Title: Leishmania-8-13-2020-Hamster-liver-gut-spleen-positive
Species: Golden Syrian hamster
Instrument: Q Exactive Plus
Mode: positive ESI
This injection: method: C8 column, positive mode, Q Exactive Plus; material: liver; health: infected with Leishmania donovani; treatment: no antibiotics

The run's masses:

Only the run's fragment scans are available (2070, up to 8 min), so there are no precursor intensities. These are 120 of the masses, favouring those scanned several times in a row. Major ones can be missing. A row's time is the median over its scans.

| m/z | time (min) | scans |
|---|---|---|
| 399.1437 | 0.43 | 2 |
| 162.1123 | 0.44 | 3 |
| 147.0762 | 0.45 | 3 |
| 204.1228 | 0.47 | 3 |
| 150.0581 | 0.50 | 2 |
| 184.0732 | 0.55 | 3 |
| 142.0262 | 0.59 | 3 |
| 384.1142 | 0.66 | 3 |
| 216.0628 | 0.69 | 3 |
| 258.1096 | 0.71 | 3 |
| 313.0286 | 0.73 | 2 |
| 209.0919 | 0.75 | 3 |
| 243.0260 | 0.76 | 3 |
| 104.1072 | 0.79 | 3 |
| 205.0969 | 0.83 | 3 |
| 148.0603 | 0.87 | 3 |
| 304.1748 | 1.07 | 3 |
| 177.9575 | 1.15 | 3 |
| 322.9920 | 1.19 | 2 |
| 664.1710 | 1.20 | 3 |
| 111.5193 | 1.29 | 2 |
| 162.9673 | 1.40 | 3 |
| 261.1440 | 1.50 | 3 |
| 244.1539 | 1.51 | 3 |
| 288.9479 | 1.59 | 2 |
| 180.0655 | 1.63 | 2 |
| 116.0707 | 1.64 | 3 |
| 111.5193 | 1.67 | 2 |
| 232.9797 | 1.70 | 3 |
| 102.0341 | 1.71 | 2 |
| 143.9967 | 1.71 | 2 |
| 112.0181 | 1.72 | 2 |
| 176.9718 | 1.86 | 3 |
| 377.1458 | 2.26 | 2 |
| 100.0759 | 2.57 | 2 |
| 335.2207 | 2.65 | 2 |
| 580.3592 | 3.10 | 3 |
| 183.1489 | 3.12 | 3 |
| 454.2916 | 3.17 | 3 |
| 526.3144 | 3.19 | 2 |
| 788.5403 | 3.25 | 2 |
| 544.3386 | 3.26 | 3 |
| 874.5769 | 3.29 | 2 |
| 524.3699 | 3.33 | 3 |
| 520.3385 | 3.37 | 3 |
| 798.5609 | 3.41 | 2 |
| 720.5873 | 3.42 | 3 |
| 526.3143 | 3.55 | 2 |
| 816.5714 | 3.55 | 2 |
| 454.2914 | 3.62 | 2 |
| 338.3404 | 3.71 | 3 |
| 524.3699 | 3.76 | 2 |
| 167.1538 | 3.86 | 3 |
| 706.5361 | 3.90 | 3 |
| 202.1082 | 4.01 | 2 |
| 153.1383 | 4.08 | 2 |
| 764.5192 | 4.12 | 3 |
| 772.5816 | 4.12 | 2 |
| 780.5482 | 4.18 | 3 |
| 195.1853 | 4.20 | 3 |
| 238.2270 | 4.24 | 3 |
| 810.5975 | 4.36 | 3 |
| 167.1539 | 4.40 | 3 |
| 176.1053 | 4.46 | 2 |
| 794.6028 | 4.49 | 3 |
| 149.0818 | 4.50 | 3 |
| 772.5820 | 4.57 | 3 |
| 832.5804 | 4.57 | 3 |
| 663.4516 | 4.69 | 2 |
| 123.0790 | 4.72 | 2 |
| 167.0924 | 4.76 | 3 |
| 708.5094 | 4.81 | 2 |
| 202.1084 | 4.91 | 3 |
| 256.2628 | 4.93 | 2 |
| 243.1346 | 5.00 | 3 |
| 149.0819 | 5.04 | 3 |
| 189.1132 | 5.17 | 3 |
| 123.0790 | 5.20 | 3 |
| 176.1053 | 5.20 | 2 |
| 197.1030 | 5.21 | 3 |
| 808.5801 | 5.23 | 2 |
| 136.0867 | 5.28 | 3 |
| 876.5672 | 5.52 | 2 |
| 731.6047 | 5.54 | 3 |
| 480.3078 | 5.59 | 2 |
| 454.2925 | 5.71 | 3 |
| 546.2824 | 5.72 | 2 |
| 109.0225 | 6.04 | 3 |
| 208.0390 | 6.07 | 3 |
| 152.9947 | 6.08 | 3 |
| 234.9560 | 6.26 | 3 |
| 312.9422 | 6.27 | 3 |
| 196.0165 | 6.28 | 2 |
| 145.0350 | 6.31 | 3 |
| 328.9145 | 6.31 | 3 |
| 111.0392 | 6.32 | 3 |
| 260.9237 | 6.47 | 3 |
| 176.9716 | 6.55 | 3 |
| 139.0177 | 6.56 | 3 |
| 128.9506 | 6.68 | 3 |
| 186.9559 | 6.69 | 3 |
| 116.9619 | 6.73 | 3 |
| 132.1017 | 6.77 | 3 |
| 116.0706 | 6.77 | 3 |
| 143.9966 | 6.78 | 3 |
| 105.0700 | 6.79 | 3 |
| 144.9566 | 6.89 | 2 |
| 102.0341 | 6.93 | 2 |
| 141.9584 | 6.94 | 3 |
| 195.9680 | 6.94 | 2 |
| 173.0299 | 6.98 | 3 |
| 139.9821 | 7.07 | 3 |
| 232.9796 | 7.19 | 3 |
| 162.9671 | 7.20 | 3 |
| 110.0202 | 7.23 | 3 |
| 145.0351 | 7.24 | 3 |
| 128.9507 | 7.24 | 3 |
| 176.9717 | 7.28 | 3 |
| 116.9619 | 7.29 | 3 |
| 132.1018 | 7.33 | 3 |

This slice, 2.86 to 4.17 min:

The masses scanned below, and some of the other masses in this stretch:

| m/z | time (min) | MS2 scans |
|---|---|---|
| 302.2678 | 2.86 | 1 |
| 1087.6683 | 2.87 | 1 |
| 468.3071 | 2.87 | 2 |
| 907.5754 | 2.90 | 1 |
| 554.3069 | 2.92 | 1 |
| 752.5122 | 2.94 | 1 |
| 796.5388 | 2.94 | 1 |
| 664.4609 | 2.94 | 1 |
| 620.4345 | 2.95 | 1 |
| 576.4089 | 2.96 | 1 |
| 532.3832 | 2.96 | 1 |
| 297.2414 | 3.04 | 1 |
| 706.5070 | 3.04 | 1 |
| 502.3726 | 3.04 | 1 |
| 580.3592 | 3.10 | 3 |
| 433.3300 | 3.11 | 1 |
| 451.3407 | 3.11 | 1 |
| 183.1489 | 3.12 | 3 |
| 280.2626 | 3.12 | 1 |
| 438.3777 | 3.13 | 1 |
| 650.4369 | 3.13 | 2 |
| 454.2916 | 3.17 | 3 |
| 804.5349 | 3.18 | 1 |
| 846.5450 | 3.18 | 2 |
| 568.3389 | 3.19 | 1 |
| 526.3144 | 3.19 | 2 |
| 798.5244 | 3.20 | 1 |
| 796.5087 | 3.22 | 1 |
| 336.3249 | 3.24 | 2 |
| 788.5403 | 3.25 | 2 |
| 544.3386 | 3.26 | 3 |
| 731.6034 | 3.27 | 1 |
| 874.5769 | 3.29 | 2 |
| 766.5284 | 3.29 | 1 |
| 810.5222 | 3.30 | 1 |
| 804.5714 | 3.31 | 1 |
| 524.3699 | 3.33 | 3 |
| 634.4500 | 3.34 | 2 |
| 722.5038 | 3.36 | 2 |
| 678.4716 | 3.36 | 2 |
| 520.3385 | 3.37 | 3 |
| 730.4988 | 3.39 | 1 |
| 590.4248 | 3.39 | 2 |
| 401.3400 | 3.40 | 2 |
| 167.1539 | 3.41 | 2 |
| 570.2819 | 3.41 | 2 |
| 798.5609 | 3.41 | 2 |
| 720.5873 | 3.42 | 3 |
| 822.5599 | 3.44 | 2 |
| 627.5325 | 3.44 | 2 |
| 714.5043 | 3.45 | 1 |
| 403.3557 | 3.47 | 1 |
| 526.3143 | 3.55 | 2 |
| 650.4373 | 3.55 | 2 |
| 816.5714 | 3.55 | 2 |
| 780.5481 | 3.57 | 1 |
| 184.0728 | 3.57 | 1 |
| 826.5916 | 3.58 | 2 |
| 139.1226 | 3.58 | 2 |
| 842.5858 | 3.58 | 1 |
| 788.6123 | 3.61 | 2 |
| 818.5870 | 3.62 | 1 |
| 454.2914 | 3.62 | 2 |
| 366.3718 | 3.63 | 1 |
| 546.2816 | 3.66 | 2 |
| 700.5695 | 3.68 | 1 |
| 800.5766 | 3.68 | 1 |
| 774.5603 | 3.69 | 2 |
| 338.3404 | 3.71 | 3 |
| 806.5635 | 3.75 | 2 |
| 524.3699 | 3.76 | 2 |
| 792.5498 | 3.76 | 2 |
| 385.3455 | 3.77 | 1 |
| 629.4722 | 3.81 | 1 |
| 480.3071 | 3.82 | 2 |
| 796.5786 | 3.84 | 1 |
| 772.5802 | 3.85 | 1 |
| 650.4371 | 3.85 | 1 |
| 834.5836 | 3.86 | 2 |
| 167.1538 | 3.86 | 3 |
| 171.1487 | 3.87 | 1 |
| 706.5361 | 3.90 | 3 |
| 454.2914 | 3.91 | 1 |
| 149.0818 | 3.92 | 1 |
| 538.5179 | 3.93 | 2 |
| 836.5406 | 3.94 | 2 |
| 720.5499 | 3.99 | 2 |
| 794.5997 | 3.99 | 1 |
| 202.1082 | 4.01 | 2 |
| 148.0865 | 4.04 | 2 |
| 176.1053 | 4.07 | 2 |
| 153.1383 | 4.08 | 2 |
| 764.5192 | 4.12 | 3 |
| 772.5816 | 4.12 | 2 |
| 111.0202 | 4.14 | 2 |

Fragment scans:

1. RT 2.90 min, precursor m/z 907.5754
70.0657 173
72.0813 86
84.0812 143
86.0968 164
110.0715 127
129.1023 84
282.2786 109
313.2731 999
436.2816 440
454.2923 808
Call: Composition C42H89N2O14P2+; not identified further. Class: Glycerophospholipids.
Peaks:
70.0657: C4H8N+
72.0813: C4H10N+
84.0812: C5H10N+
86.0968: C5H12N+
129.1023: C6H13N2O+
282.2786: C18H36NO+
313.2731: C19H37O3+
436.2816: C21H43NO6P+

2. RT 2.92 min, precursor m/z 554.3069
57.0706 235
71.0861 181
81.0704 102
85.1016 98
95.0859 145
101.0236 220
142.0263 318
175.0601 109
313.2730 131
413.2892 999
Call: Composition C25H49NO10P+; not identified further. Class: Glycerophospholipids.
Peaks:
57.0706: C4H9+
71.0861: C5H11+
81.0704: C6H9+
85.1016: C6H13+
95.0859: C7H11+
101.0236: C4H5O3+
142.0263: C2H9NO4P+
175.0601: C7H11O5+
313.2730: C19H37O3+
413.2892: C23H41O6+

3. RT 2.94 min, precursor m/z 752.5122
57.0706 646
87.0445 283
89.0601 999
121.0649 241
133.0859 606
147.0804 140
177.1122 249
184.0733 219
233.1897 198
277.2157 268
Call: Ion C38H74NO13+, likely [M+NH4]+ of C38H70O13; structure open.
Ranked candidates for C38H70O13 [M+NH4]+:
CC(C)(C)CC(C)(C)c1ccc(OCCOCCOCCOCCOCCOCCOCCOCCOCCOCCOCCOCCO)cc1: 48%
CCCCCCCCc1ccc(OCCOCCOCCOCCOCCOCCOCCOCCOCCOCCOCCOCCO)cc1: 9%
something else: 43%
Peaks:
57.0706: C4H9+
87.0445: C4H7O2+
89.0601: C4H9O2+
121.0649: C8H9O+
133.0859: C6H13O3+
147.0804: C10H11O+
177.1122: C8H17O4+
233.1897: C16H25O+
277.2157: C18H29O2+

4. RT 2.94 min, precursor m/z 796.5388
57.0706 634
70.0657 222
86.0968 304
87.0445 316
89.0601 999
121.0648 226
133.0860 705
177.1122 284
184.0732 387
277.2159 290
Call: Fragments with one fitting formula: 89.0601 C4H9O2+, 87.0445 C4H7O2+, 86.0968 C5H12N+, 70.0657 C4H8N+, 57.0706 C4H9+. Possible markers: 89.0601 (polyethylene glycol unit), 70.0657 (proline immonium).

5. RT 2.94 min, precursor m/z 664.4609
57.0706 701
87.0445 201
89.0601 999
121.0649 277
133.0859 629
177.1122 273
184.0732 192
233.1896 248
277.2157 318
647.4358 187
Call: Ion C34H66NO11+, likely [M+NH4]+ of C34H62O11; structure open.
Ranked candidates for C34H62O11 [M+NH4]+:
Oxtoxynol-10, CC(C)(C)CC(C)(C)c1ccc(OCCOCCOCCOCCOCCOCCOCCOCCOCCOCCO)cc1: 48%
CCCCCCCCc1ccc(OCCOCCOCCOCCOCCOCCOCCOCCOCCOCCO)cc1: 10%
something else: 42%
Peaks:
57.0706: C4H9+
87.0445: C4H7O2+
89.0601: C4H9O2+
121.0649: C8H9O+
133.0859: C6H13O3+
177.1122: C8H17O4+
233.1896: C16H25O+
277.2157: C18H29O2+
647.4358: C34H63O11+ loss of NH3

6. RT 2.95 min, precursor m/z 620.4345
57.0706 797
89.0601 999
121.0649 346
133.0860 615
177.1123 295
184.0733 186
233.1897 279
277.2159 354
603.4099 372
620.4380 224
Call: Composition C32H62NO10+; not identified further.
Peaks:
57.0706: C4H9+
89.0601: C4H9O2+
121.0649: C8H9O+
133.0860: C6H13O3+
177.1123: C8H17O4+
233.1897: C16H25O+
277.2159: C18H29O2+
603.4099: C32H59O10+ loss of NH3
620.4380: C32H62NO10+ precursor

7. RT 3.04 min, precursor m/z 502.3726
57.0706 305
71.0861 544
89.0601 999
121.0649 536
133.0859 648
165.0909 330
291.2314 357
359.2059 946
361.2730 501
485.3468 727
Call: Composition C27H52NO7+; not identified further. Class: Benzene and substituted derivatives.
Peaks:
57.0706: C4H9+
71.0861: C5H11+
121.0649: C8H9O+
165.0909: C10H13O2+
359.2059: C18H31O7+
485.3468: C27H49O7+ loss of NH3

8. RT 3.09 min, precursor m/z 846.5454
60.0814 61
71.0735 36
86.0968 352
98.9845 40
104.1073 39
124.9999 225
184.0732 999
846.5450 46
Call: Tentatively the lipid PC 36:4;O4 (C44H80NO12P, [M+H]+).
Peaks:
60.0814: C3H10N+
86.0968: C5H12N+
124.9999: C2H6O4P+
184.0732: C5H15NO4P+
846.5450: C44H81NO12P+ precursor

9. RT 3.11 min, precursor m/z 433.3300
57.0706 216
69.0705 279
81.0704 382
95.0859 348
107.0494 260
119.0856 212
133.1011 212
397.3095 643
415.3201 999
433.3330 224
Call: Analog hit: cholestan-6-oxo-3,5-diol (LMST01010126) | CC(C)CCCC(C)C1CCC2C3CC(=O)C4(O)CC(O)CCC4(C)C3CCC12C | [M+H-H2O]+ | delta +31.9898 | +O2. That gives C27H45O4+. The formula is firmer than the structure.
Peaks:
57.0706: C4H9+
69.0705: C5H9+
81.0704: C6H9+
95.0859: C7H11+
119.0856: C9H11+
133.1011: C10H13+
397.3095: C27H41O2+ loss of 2 H2O
415.3201: C27H43O3+ loss of H2O
433.3330: C27H45O4+ precursor

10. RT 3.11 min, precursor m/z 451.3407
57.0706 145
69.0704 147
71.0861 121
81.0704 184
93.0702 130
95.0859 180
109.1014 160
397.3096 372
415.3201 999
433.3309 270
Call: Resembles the [M+H]+ spectrum of cholestan-6-oxo-3,5-diol (LMST01010126) (CC(C)CCCC(C)C1CCC2C3CC(=O)C4(O)CC(O)CCC4(C)C3CCC12C, m/z 419.3520); the precursor differs by +O2. So [M+H]+ of C27H46O5. The link is tentative.
Peaks:
57.0706: C4H9+
69.0704: C5H9+
71.0861: C5H11+
81.0704: C6H9+
93.0702: C7H9+
95.0859: C7H11+
109.1014: C8H13+
397.3096: C27H41O2+ loss of 3 H2O
415.3201: C27H43O3+ loss of 2 H2O
433.3309: C27H45O4+ loss of H2O

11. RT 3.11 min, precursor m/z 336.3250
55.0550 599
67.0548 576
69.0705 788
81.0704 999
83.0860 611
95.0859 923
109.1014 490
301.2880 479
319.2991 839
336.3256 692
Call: Tentatively the lipid FA 22:2 amide (C22H41NO, [M+H]+).
Peaks:
55.0550: C4H7+
67.0548: C5H7+
69.0705: C5H9+
81.0704: C6H9+
83.0860: C6H11+
95.0859: C7H11+
109.1014: C8H13+
319.2991: C22H39O+ loss of NH3
336.3256: C22H42NO+ precursor

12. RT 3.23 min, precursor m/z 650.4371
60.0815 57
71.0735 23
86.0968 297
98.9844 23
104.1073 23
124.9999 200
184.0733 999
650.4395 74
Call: Probably PC 25:1;O, C33H65NO9P, as [M]+.
Peaks:
60.0815: C3H10N+
86.0968: C5H12N+
124.9999: C2H6O4P+
184.0733: C5H15NO4P+
650.4395: C33H65NO9P+ precursor

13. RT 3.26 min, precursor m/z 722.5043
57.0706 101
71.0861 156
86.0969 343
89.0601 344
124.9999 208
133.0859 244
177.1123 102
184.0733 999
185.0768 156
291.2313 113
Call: Fragments with one fitting formula: 89.0601 C4H9O2+, 86.0969 C5H12N+, 71.0861 C5H11+, 57.0706 C4H9+. Possible markers: 89.0601 (polyethylene glycol unit).

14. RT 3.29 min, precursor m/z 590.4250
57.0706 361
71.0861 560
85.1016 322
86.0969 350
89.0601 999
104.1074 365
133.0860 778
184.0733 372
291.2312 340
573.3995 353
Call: Precursor loses NH3 to 573.3995. Formula candidates: C31H60NO9+ 0.89. Under C31H60NO9+: fragment formulas: 573.3995 C31H57O9+, 291.2312 C19H31O2+, 85.1016 C6H13+, 71.0861 C5H11+, 57.0706 C4H9+.

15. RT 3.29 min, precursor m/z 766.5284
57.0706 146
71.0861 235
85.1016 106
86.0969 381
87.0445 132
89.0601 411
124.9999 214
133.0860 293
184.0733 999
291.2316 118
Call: Fragments with one fitting formula: 89.0601 C4H9O2+, 87.0445 C4H7O2+, 86.0969 C5H12N+, 85.1016 C6H13+, 71.0861 C5H11+, 57.0706 C4H9+. Possible markers: 89.0601 (polyethylene glycol unit).

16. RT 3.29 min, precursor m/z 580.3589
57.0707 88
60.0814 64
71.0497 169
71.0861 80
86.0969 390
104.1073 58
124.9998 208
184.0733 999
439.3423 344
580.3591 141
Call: Ion formula probably C28H55NO9P+. Class: Glycerophospholipids.
Peaks:
57.0707: C4H9+
60.0814: C3H10N+
71.0497: C4H7O+
71.0861: C5H11+
86.0969: C5H12N+
104.1073: C5H14NO+
124.9998: C2H6O4P+
184.0733: C5H15NO4P+
439.3423: C26H47O5+
580.3591: C28H55NO9P+ precursor

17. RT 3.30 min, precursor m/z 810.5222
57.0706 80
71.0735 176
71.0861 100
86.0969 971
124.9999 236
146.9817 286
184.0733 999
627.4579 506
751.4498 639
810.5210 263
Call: Composition C42H78NNaO10P+; not identified further. Class: Glycerophospholipids. Another ion of the same compound would help confirm this.
Peaks:
57.0706: C4H9+
71.0861: C5H11+
86.0969: C5H12N+
146.9817: C2H5NaO4P+
810.5210: C42H78NNaO10P+ precursor

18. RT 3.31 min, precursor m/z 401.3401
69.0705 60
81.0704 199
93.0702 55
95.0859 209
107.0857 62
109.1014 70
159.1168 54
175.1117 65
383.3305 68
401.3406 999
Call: Likely 7-Oxocholesterol, CC(C)CCCC(C)C1CCC2C3C(=O)C=C4CC(O)CCC4(C)C3CCC12C or a close isomer (C27H44O2, [M+H]+). Class: Steroids and steroid derivatives.
Ranked candidates for C27H44O2 [M+H]+:
7-Oxocholesterol, CC(C)CCCC(C)C1CCC2C3C(=O)C=C4CC(O)CCC4(C)C3CCC12C: 22%
CC(C)CCCC(C)C1CCC2C3C(=O)C4OC45CCCCC5(C)C3CCC12C: 6%
7-Dehydrocholesterol 5,6-oxide, CC(C)CCCC(C)C1CCC2C3=CC4OC45CC(O)CCC5(C)C3CCC21C: 4%
something else: 68%
Peaks:
69.0705: C5H9+
81.0704: C6H9+
93.0702: C7H9+
95.0859: C7H11+
107.0857: C8H11+
109.1014: C8H13+
159.1168: C12H15+
175.1117: C12H15O+
383.3305: C27H43O+ loss of H2O
401.3406: C27H45O2+ precursor

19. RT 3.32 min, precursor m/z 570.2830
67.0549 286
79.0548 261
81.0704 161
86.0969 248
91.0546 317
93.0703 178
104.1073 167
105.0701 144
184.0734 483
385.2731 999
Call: Composition C28H45NO9P+; not identified further. Class: Glycerophospholipids.
Peaks:
67.0549: C5H7+
79.0548: C6H7+
81.0704: C6H9+
86.0969: C5H12N+
91.0546: C7H7+
93.0703: C7H9+
104.1073: C5H14NO+
105.0701: C8H9+
184.0734: C5H15NO4P+

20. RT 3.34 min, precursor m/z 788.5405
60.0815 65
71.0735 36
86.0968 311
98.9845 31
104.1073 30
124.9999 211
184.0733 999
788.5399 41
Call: Probably PS 36:2, C42H78NO10P, as [M+H]+.
Peaks:
60.0815: C3H10N+
86.0968: C5H12N+
124.9999: C2H6O4P+
184.0733: C5H15NO4P+
788.5399: C42H79NO10P+ precursor

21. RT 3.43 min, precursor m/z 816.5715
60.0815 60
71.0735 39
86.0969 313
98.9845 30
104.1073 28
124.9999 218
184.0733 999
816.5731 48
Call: Ion formula probably C44H83NO10P+. Class: Glycerophospholipids.
Peaks:
60.0815: C3H10N+
86.0969: C5H12N+
124.9999: C2H6O4P+
184.0733: C5H15NO4P+
816.5731: C44H83NO10P+ precursor

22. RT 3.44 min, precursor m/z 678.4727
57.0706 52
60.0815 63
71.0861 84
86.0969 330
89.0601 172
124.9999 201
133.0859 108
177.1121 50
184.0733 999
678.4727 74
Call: Ion formula probably C35H69NO9P+. A better scan would help confirm this.
Peaks:
57.0706: C4H9+
60.0815: C3H10N+
71.0861: C5H11+
86.0969: C5H12N+
124.9999: C2H6O4P+
184.0733: C5H15NO4P+
678.4727: C35H69NO9P+ precursor

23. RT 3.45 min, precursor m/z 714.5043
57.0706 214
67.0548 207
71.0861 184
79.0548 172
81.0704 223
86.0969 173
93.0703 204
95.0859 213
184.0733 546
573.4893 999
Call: Composition C39H73NO8P+; not identified further. Class: Glycerophospholipids.
Peaks:
57.0706: C4H9+
67.0548: C5H7+
71.0861: C5H11+
79.0548: C6H7+
81.0704: C6H9+
86.0969: C5H12N+
93.0703: C7H9+
95.0859: C7H11+
184.0733: C5H15NO4P+
573.4893: C37H65O4+

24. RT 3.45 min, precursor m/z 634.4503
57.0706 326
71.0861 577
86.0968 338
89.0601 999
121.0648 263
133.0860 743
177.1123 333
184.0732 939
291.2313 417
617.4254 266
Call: Precursor loses NH3 to 617.4254. Fragments with one fitting formula: 89.0601 C4H9O2+, 86.0968 C5H12N+, 71.0861 C5H11+, 57.0706 C4H9+. Possible markers: 89.0601 (polyethylene glycol unit).

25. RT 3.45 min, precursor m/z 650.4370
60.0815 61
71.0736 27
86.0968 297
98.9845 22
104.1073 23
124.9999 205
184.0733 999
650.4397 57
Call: Probably PC 25:1;O, C33H65NO9P, as [M]+.
Peaks:
60.0815: C3H10N+
86.0968: C5H12N+
124.9999: C2H6O4P+
184.0733: C5H15NO4P+
650.4397: C33H65NO9P+ precursor

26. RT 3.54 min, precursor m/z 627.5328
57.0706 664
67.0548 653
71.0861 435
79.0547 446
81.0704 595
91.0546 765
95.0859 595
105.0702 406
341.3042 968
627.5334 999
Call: Ion formula probably C41H71O4+.
Peaks:
57.0706: C4H9+
67.0548: C5H7+
71.0861: C5H11+
79.0547: C6H7+
81.0704: C6H9+
91.0546: C7H7+
95.0859: C7H11+
105.0702: C8H9+
341.3042: C21H41O3+
627.5334: C41H71O4+ precursor

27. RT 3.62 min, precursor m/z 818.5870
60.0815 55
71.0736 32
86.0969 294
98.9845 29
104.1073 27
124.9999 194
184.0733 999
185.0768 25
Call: Tentatively the lipid PC 36:2;O2 (C44H84NO10P, [M+H]+).
Peaks:
60.0815: C3H10N+
86.0969: C5H12N+
124.9999: C2H6O4P+
184.0733: C5H15NO4P+

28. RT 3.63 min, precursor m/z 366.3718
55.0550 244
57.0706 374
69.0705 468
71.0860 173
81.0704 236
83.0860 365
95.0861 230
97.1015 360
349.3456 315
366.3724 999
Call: Level 3: related to FA 18:1 amide, with +C6H12 (+84.0939 Da). Ion C24H48NO+, neutral C24H47NO. Reads as C6H12 more (longer chain).
Peaks:
55.0550: C4H7+
57.0706: C4H9+
69.0705: C5H9+
71.0860: C5H11+
81.0704: C6H9+
83.0860: C6H11+
95.0861: C7H11+
97.1015: C7H13+
349.3456: C24H45O+ loss of NH3
366.3724: C24H48NO+ precursor

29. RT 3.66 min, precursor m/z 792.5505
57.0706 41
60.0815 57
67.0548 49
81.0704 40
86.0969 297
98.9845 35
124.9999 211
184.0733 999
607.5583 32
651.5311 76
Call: Ion formula probably C45H79NO8P+. Class: Glycerophospholipids.
Peaks:
57.0706: C4H9+
60.0815: C3H10N+
67.0548: C5H7+
81.0704: C6H9+
86.0969: C5H12N+
124.9999: C2H6O4P+
184.0733: C5H15NO4P+

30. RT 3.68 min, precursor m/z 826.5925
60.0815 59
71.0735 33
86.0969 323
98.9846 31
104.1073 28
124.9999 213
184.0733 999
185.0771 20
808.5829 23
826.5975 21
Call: Ion C46H85NO9P+, likely [M+H]+ of C46H84NO9P; structure open. Class: Glycerophospholipids.
Peaks:
60.0815: C3H10N+
86.0969: C5H12N+
124.9999: C2H6O4P+
184.0733: C5H15NO4P+
826.5975: C46H85NO9P+ precursor

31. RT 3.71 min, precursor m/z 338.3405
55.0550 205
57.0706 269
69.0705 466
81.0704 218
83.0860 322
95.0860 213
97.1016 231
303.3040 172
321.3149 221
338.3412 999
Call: Ion C22H44NO+, likely [M+H]+ of C22H43NO; structure open. Class: Fatty Acyls.
Peaks:
55.0550: C4H7+
57.0706: C4H9+
69.0705: C5H9+
81.0704: C6H9+
83.0860: C6H11+
95.0860: C7H11+
97.1016: C7H13+
303.3040: C22H39+ loss of H2O + NH3
321.3149: C22H41O+ loss of NH3
338.3412: C22H44NO+ precursor

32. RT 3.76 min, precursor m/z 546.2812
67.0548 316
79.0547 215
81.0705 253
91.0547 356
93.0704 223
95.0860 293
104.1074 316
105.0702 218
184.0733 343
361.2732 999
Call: Probably LPS 20:4, C26H44NO9P, as [M+H]+.
Peaks:
67.0548: C5H7+
79.0547: C6H7+
81.0705: C6H9+
91.0547: C7H7+
93.0704: C7H9+
95.0860: C7H11+
104.1074: C5H14NO+
105.0702: C8H9+
184.0733: C5H15NO4P+
361.2732: C23H37O3+

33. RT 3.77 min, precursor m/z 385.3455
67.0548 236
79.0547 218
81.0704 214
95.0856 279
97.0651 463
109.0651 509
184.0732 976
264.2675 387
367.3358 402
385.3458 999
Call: Precursor loses H2O to 367.3358. Fragments with one fitting formula: 109.0651 C7H9O+, 97.0651 C6H9O+, 95.0856 C7H11+, 81.0704 C6H9+, 79.0547 C6H7+, 67.0548 C5H7+.

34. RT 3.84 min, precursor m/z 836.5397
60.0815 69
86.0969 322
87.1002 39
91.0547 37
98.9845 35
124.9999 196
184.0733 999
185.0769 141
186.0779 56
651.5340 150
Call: Ion C46H79NO10P+, likely [M+H]+ of C46H78NO10P; structure open. Class: Glycerophospholipids. A better scan would help confirm this.
Peaks:
60.0815: C3H10N+
86.0969: C5H12N+
124.9999: C2H6O4P+
184.0733: C5H15NO4P+

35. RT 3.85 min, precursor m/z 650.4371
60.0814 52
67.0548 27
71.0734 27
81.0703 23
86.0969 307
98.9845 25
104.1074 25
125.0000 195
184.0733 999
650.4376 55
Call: Probably PC 25:1;O, C33H65NO9P, as [M]+.
Peaks:
60.0814: C3H10N+
86.0969: C5H12N+
125.0000: C2H6O4P+
184.0733: C5H15NO4P+
650.4376: C33H65NO9P+ precursor

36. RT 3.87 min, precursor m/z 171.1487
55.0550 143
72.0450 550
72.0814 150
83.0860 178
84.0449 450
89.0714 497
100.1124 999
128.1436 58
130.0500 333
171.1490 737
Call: Ion C9H19N2O+, likely [M+H]+ of C9H18N2O; structure open.
Peaks:
55.0550: C4H7+
72.0450: C3H6NO+ loss of C6H13N
72.0814: C4H10N+ loss of C5H9NO
83.0860: C6H11+ loss of C3H8N2O
84.0449: C4H6NO+ loss of C5H13N
89.0714: C3H9N2O+ loss of C6H10
100.1124: C6H14N+ loss of C3H5NO
128.1436: C8H18N+ loss of HNCO
171.1490: C9H19N2O+ precursor

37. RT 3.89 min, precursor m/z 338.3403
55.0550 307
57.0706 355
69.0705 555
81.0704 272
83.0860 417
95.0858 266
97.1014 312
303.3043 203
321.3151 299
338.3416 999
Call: Ion C22H44NO+, likely [M+H]+ of C22H43NO; structure open. Class: Fatty Acyls.
Peaks:
55.0550: C4H7+
57.0706: C4H9+
69.0705: C5H9+
81.0704: C6H9+
83.0860: C6H11+
95.0858: C7H11+
97.1014: C7H13+
303.3043: C22H39+ loss of H2O + NH3
321.3151: C22H41O+ loss of NH3
338.3416: C22H44NO+ precursor

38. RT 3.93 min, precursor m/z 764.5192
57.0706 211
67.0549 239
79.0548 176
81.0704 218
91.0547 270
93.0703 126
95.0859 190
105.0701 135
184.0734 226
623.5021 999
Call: Composition C43H75NO8P+; not identified further. Class: Glycerophospholipids.
Peaks:
57.0706: C4H9+
67.0549: C5H7+
79.0548: C6H7+
81.0704: C6H9+
91.0547: C7H7+
93.0703: C7H9+
95.0859: C7H11+
105.0701: C8H9+
184.0734: C5H15NO4P+

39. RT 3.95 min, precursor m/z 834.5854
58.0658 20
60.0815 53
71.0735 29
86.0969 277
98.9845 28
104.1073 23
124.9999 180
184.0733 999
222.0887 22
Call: Tentatively the lipid PC 36:2;O3 (C44H84NO11P, [M+H]+).
Peaks:
60.0815: C3H10N+
86.0969: C5H12N+
124.9999: C2H6O4P+
184.0733: C5H15NO4P+

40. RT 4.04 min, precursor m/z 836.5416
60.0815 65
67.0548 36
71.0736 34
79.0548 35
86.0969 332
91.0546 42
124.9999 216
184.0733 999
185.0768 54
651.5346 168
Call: Ion C46H79NO10P+, likely [M+H]+ of C46H78NO10P; structure open. A better scan would help confirm this.
Peaks:
60.0815: C3H10N+
86.0969: C5H12N+
91.0546: C7H7+
124.9999: C2H6O4P+
184.0733: C5H15NO4P+

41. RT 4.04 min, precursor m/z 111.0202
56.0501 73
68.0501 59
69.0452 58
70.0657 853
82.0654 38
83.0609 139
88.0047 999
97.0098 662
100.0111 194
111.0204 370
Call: No confident match or formula.

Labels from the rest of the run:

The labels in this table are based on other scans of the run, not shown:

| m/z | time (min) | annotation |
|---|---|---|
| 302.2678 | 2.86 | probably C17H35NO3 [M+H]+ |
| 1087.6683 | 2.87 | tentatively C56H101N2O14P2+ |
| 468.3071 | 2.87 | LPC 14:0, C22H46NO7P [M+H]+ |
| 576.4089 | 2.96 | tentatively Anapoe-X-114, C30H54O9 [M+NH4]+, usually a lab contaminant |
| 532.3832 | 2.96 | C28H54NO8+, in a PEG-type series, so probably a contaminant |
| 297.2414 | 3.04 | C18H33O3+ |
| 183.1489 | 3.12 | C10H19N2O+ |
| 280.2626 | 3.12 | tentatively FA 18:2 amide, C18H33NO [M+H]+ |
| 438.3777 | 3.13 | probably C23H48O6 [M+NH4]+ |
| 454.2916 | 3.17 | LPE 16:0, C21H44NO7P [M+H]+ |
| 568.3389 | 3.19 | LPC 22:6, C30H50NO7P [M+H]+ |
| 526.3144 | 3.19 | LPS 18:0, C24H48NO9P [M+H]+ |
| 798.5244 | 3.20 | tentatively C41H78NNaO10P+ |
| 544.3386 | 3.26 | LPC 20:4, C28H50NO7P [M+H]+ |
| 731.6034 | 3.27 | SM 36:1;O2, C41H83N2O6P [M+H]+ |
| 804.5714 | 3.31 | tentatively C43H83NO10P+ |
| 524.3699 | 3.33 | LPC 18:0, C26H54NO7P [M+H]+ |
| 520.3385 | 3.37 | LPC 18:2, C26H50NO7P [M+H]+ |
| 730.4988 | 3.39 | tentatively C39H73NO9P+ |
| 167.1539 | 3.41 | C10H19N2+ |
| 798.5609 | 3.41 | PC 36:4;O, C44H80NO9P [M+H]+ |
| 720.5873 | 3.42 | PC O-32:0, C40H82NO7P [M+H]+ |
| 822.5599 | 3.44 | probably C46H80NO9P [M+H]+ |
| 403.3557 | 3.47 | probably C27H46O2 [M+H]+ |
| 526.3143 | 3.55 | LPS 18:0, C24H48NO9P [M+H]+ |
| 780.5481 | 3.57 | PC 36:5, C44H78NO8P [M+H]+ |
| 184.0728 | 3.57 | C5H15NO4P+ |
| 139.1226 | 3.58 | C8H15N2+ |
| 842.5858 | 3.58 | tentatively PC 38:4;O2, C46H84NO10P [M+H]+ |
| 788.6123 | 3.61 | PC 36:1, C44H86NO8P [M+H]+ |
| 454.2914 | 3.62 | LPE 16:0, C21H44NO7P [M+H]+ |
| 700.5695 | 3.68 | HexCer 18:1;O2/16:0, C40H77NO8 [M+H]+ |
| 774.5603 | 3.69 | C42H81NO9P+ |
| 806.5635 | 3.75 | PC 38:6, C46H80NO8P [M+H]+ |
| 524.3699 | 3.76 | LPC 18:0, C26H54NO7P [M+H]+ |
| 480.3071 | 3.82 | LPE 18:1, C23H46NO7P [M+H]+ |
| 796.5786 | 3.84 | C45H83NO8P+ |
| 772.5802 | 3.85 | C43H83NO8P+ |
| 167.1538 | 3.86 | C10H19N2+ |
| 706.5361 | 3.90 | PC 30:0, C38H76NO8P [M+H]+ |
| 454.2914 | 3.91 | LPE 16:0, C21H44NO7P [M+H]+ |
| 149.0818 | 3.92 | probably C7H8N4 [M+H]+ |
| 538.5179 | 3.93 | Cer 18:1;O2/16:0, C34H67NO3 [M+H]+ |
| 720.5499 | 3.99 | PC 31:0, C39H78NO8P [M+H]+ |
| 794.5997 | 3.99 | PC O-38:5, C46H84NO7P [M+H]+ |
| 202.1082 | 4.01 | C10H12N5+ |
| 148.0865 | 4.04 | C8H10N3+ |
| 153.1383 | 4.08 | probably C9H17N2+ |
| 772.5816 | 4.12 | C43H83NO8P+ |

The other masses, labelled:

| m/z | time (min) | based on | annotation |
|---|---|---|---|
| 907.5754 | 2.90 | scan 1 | C42H89N2O14P2+ |
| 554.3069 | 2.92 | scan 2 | C25H49NO10P+ |
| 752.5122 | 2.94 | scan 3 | probably C38H70O13 [M+NH4]+, in a PEG-type series, so probably a contaminant |
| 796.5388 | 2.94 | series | likely an ethoxylated polymer, in a series with steps of C2H4O |
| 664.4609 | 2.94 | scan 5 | probably C34H62O11 [M+NH4]+, in a PEG-type series, so probably a contaminant |
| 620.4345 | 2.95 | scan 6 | C32H62NO10+, in a PEG-type series, so probably a contaminant |
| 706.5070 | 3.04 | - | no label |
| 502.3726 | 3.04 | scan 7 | C27H52NO7+, in a PEG-type series, so probably a contaminant |
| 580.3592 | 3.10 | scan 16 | tentatively C28H55NO9P+ |
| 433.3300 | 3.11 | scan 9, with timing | probably [M+H-H2O]+ of the molecule that gives 451.3407 (C27H46O5) |
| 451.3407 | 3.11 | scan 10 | probably C27H46O5 [M+H]+ |
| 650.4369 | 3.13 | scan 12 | likely PC 25:1;O, C33H65NO9P [M]+ |
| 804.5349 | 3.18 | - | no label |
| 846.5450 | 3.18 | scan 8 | tentatively PC 36:4;O4, C44H80NO12P [M+H]+ |
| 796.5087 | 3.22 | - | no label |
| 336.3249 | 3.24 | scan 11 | tentatively FA 22:2 amide, C22H41NO [M+H]+, usually a lab contaminant |
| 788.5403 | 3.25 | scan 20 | likely PS 36:2, C42H78NO10P [M+H]+ |
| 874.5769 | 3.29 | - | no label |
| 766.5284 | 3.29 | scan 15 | no label |
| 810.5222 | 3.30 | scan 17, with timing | probably [M+Na]+ of the molecule that gives 788.5403 (likely PS 36:2) |
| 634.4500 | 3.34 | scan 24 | no label |
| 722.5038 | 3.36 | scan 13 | no label |
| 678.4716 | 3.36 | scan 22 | tentatively C35H69NO9P+ |
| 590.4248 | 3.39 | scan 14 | no label |
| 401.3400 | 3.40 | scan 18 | likely 7-Oxocholesterol or an isomer, C27H44O2 [M+H]+ |
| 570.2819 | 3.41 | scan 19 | C28H45NO9P+ |
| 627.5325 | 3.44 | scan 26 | tentatively C41H71O4+ |
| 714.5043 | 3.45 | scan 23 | C39H73NO8P+ |
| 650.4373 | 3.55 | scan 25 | likely PC 25:1;O, C33H65NO9P [M]+ |
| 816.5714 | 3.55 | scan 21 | tentatively C44H83NO10P+ |
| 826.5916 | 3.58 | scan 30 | probably C46H84NO9P [M+H]+ |
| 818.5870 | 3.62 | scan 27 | tentatively PC 36:2;O2, C44H84NO10P [M+H]+ |
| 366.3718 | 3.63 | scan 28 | C24H48NO+ |
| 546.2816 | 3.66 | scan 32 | likely LPS 20:4, C26H44NO9P [M+H]+ |
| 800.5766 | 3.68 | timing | probably [M+H-H2O]+ of the molecule that gives 818.5870 (tentatively PC 36:2;O2) |
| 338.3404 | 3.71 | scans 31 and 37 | probably C22H43NO [M+H]+ |
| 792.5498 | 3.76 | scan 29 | tentatively C45H79NO8P+ |
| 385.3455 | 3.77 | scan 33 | no label |
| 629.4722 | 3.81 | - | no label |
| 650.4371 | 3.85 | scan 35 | likely PC 25:1;O, C33H65NO9P [M]+ |
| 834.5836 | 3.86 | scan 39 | tentatively PC 36:2;O3, C44H84NO11P [M+H]+ |
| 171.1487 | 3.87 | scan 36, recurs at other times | probably C9H18N2O [M+H]+ (perhaps background, or a peak's tail) |
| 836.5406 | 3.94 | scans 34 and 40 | probably C46H78NO10P [M+H]+ |
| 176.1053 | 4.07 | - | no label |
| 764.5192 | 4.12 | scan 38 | C43H75NO8P+ |
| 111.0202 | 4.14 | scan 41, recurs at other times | no label (perhaps background, or a peak's tail) |

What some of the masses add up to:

- At 3.11 min, 2 masses probably come from one molecule, C27H46O5: 451.3407 [M+H]+ and 433.3300 [M+H-H2O]+.
- At 3.25 min, 2 masses probably come from one molecule, likely PS 36:2 (C42H78NO10P): 788.5403 [M+H]+ and 810.5222 [M+Na]+.
- At 3.62 min, 2 masses probably come from one molecule, tentatively PC 36:2;O2 (C44H84NO10P): 818.5870 [M+H]+ and 800.5766 [M+H-H2O]+.